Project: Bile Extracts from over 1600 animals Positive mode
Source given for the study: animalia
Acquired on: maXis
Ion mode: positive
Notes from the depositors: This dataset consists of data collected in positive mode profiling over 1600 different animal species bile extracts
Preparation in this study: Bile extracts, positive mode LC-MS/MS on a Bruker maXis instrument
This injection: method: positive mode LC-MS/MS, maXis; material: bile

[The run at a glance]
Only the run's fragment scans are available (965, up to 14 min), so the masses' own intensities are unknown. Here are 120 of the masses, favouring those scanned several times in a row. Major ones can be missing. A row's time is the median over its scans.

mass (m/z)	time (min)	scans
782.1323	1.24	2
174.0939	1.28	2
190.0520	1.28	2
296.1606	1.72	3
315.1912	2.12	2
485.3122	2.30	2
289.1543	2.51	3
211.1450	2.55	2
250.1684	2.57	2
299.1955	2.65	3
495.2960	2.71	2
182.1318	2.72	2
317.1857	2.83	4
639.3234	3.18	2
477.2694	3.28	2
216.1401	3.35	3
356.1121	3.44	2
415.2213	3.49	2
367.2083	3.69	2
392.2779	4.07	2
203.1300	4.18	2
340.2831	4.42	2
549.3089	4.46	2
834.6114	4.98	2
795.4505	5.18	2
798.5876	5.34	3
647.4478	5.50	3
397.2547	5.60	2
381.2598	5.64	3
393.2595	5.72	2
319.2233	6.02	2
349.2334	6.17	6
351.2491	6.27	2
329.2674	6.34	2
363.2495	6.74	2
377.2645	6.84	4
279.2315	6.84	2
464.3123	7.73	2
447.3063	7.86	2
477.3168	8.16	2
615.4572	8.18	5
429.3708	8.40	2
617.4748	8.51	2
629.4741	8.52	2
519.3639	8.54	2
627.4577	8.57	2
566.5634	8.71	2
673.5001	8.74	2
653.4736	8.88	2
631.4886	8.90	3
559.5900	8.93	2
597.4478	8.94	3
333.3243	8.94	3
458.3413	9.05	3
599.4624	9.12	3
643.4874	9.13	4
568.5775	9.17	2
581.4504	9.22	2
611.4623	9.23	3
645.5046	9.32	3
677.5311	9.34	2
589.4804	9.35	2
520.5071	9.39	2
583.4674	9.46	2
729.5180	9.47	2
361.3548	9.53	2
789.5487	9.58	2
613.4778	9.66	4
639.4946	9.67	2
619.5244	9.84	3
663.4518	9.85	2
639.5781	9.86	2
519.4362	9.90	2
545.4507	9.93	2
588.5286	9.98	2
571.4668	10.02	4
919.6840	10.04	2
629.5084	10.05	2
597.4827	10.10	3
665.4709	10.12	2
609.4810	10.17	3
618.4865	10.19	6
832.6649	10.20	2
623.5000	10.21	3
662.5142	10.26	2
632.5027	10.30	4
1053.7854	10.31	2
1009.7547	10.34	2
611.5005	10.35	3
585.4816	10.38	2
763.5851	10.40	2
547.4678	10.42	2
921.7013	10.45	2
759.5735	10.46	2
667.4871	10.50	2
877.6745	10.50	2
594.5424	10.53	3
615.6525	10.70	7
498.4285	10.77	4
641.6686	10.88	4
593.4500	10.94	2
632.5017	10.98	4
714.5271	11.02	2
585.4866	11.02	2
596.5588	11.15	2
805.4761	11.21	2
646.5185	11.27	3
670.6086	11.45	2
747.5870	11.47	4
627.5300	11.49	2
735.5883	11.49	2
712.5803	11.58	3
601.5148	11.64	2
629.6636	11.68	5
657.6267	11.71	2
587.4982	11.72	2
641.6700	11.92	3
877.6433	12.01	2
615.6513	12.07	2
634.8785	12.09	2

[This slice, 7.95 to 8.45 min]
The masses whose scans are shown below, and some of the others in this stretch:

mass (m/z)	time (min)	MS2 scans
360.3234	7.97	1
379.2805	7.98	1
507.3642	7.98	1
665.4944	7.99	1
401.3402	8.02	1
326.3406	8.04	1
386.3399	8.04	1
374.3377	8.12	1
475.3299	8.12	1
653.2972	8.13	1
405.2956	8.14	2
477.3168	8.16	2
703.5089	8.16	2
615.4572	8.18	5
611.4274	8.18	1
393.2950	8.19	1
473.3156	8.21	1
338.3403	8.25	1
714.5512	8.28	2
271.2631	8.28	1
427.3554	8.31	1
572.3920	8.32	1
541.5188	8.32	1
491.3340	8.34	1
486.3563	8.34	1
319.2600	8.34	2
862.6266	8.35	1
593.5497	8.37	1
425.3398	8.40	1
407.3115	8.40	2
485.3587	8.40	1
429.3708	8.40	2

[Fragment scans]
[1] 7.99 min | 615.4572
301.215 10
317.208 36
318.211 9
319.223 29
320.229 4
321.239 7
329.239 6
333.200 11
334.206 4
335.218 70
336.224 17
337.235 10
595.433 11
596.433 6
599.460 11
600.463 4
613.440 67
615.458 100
C36H64NaO6+; most likely C36H64O6 as [M+Na]+. No structure assigned.
Peaks: 319.223 C18H32NaO3+; 333.200 C18H30NaO4+; 615.458 C36H64NaO6+ precursor

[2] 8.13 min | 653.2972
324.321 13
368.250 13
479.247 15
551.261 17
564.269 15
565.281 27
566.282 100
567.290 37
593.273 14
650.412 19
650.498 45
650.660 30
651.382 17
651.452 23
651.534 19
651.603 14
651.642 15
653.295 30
Ion formula C37H41N4O7+; adduct and structure open. A better scan would help confirm this.

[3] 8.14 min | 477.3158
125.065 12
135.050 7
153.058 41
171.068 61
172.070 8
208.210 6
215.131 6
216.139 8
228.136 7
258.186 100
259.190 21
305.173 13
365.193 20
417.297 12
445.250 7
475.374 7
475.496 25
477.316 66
Ion formula probably C26H46NaO6+. A better scan would help confirm this. Much of the strong signal is not assigned to this ion.

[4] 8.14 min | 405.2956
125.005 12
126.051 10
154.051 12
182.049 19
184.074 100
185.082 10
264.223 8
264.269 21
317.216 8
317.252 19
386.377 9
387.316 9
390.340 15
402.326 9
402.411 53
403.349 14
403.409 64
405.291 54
No confident match or formula.

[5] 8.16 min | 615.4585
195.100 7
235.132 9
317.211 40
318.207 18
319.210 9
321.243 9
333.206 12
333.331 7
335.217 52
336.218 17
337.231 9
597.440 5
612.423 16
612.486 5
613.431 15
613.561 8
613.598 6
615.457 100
C36H64NaO6+; most likely C36H64O6 as [M+Na]+. No structure assigned. A better scan would help confirm this.
Peaks: 321.243 C20H33O3+; 335.217 C18H32NaO4+; 615.457 C36H64NaO6+ precursor

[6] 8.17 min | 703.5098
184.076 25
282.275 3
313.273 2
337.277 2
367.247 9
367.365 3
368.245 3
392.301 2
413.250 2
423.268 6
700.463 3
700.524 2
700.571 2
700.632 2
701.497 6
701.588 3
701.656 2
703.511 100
Ion formula probably C41H72N2O5P+. Another ion of the same compound would help confirm this.
Peaks: 184.076 C12H10NO+; 367.365 C23H47N2O+; 423.268 C24H40O4P+; 703.511 C41H72N2O5P+ precursor

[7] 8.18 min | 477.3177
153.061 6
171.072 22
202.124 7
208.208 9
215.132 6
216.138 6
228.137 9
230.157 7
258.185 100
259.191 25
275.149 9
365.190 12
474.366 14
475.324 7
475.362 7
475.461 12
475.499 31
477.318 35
Ion formula probably C26H46NaO6+. A better scan would help confirm this.

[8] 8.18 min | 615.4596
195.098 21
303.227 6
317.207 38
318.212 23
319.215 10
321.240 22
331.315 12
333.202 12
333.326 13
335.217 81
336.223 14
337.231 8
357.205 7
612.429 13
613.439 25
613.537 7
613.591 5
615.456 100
C36H64NaO6+; most likely C36H64O6 as [M+Na]+. No structure assigned. A better scan would help confirm this.
Peaks: 195.098 C9H16NaO3+; 303.227 C18H32NaO2+; 317.207 C18H30NaO3+; 333.202 C18H30NaO4+; 335.217 C18H32NaO4+; 357.205 C20H30NaO4+; 615.456 C36H64NaO6+ precursor

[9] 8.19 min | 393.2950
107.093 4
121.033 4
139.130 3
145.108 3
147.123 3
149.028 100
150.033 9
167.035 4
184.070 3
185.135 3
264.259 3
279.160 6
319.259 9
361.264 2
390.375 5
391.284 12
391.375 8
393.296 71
Ion formula probably C22H42NaO4+. A better scan would help confirm this. Much of the strong signal is not assigned to this ion.

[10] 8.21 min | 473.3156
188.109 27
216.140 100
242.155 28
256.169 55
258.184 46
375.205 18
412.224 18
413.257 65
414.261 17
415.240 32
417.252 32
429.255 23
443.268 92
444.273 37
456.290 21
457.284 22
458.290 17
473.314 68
Ion formula probably C31H41N2O2+.
Ranked candidates: 7% CCOc1ccc2c(c1)C(C)=CC(C=CC=C1CC(C)N(CC)c3ccc(OCC)cc31)N2CC as [M+H]+; 4% CCCN1C(=CC=CC2=[N+](CCC)c3ccc(OC)cc3C2(C)C)C(C)(C)c2cc(OC)ccc21 as [M]+; 3% CCCCCCCN1C(=CC=Cc2oc3ccccc3[n+]2CCCCCCC)Oc2ccccc21 as [M]+; 86% not listed
Peaks: 216.140 C14H18NO+; 242.155 C16H20NO+; 256.169 C17H22NO+; 258.184 C17H24NO+; 375.205 C24H27N2O2+ loss of C7H14; 413.257 C28H33N2O+ loss of C3H8O; 415.240 C27H31N2O2+ loss of C4H10; 417.252 C27H33N2O2+ loss of C4H8; 429.255 C28H33N2O2+ loss of C3H8; 443.268 C29H35N2O2+ loss of C2H6; 456.290 C31H38NO2+ loss of NH3; 457.284 C30H37N2O2+ loss of CH4; 473.314 C31H41N2O2+ precursor

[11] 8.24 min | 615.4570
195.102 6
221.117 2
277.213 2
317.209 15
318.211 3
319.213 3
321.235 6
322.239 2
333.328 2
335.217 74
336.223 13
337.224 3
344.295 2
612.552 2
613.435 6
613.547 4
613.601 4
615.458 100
Ion formula probably C36H64NaO6+.
Peaks: 195.102 C11H15O3+; 335.217 C18H32NaO4+; 615.458 C36H64NaO6+ precursor

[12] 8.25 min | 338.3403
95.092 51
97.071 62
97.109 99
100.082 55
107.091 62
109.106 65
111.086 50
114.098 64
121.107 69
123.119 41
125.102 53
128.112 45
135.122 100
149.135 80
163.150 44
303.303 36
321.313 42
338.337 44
Ion formula probably C22H44NO+. A better scan would help confirm this. Much of the strong signal is not assigned to this ion.

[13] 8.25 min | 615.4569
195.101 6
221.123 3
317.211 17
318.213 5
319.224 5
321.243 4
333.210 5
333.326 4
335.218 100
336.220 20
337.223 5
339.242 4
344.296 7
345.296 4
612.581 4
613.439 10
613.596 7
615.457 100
Ion formula probably C36H64NaO6+.
Peaks: 195.101 C11H15O3+; 317.211 C20H29O3+; 615.457 C36H64NaO6+ precursor

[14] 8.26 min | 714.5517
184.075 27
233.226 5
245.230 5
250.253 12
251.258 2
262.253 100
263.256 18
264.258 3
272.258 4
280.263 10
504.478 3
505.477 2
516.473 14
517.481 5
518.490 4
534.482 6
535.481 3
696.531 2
Tentatively the lipid HexCer 34:2;O3 (C40H75NO9, [M+H]+).
Peaks: 184.075 C12H10NO+; 233.226 C17H29+; 250.253 C17H32N+; 262.253 C18H32N+; 272.258 C16H34NO2+; 280.263 C18H34NO+; 518.490 C34H64NO2+; 534.482 C34H64NO3+

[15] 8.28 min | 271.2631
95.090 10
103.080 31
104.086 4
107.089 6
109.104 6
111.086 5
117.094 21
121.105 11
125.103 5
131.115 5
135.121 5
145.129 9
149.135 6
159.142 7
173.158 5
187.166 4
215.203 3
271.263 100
Ion formula probably C17H35O2+.

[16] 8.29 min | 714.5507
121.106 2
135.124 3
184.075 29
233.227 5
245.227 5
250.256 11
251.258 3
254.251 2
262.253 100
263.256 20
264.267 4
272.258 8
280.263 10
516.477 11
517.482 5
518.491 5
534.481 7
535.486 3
Tentatively the lipid HexCer 34:2;O3 (C40H75NO9, [M+H]+).
Peaks: 184.075 C12H10NO+; 233.227 C17H29+; 245.227 C18H29+; 262.253 C18H32N+; 272.258 C16H34NO2+; 280.263 C18H34NO+; 516.477 C34H62NO2+; 518.491 C34H64NO2+

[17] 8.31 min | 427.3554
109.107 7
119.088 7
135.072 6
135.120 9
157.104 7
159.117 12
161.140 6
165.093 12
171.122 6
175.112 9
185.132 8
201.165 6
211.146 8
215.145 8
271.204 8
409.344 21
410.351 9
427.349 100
Losses from the precursor: H2O to 409.344. Small ions: 161.140 C6H17N4O+, 159.117 C12H15+.

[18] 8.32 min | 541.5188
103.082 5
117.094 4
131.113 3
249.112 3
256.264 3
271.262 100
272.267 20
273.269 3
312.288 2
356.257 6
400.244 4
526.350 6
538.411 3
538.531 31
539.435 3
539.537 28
Ion formula probably C34H69O4+.
Peaks: 271.262 C17H35O2+

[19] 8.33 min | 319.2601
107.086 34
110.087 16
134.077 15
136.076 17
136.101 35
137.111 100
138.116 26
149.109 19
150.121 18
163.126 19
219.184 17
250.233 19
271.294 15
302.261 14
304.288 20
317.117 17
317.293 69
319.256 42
Ion formula C19H36NaO2+; adduct and structure open. Another ion of the same compound would help confirm this.

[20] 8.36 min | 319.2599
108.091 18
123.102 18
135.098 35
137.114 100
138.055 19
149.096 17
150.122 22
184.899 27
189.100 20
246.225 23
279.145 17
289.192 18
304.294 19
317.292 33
Ion formula C19H36NaO2+; adduct and structure open. Another ion of the same compound would help confirm this.

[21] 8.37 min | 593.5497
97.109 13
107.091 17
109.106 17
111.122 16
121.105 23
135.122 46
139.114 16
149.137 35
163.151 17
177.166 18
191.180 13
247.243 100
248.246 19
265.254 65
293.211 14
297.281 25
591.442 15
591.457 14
Ion formula probably C38H73O4+. Another ion of the same compound would help confirm this. Much of the strong signal is not assigned to this ion.

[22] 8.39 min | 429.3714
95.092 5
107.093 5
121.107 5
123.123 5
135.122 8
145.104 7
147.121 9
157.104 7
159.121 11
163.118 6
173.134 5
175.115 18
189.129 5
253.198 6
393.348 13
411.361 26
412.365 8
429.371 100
Ion formula C29H49O2+; adduct and structure open. A better scan would help confirm this.

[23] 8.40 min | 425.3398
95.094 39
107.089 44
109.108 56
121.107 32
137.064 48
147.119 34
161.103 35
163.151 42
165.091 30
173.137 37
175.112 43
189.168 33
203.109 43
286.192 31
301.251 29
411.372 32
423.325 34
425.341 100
Ion formula probably C29H45O2+. Much of the strong signal is not assigned to this ion.

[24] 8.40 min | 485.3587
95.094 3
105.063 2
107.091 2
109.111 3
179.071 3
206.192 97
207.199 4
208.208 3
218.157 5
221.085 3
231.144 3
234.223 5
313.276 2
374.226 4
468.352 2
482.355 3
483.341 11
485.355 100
Ion formula probably C29H50NaO4+. Another ion of the same compound would help confirm this.

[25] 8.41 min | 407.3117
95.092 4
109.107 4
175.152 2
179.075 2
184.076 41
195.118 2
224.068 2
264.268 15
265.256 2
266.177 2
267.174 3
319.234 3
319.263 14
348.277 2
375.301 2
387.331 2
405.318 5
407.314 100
Not annotated.

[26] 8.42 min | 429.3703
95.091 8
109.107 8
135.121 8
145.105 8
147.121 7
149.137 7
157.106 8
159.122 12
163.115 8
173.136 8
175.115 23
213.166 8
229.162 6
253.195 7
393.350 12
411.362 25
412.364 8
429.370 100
Ion formula C29H49O2+; adduct and structure open. A better scan would help confirm this.

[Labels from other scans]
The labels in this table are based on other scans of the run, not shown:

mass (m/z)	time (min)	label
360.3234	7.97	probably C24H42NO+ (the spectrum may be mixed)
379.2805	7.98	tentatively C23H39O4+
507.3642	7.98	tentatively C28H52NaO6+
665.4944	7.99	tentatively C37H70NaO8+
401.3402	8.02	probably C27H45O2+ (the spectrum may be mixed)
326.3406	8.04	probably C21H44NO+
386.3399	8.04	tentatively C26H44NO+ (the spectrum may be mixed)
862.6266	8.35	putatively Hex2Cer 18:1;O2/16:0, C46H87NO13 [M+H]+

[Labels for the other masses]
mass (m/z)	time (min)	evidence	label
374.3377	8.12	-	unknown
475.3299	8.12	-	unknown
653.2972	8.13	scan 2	probably C37H41N4O7+
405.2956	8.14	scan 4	unknown
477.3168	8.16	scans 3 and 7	tentatively C26H46NaO6+ (the spectrum may be mixed)
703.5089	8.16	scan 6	tentatively C41H72N2O5P+
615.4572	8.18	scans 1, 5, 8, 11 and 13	probably C36H64O6 [M+Na]+
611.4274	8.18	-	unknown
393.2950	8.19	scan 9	tentatively C22H42NaO4+ (the spectrum may be mixed)
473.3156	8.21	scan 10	tentatively C31H41N2O2+
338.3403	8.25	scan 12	tentatively C22H44NO+ (the spectrum may be mixed)
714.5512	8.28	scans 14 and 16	tentatively HexCer 34:2;O3, C40H75NO9 [M+H]+
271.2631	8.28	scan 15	tentatively C17H35O2+
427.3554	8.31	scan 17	unknown
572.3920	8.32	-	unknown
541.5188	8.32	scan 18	tentatively C34H69O4+
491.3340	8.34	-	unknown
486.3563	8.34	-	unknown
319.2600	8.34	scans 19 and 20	probably C19H36NaO2+
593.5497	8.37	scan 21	tentatively C38H73O4+ (the spectrum may be mixed)
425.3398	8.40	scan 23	tentatively C29H45O2+ (the spectrum may be mixed)
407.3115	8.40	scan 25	unknown
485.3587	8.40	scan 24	tentatively C29H50NaO4+
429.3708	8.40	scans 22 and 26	probably C29H49O2+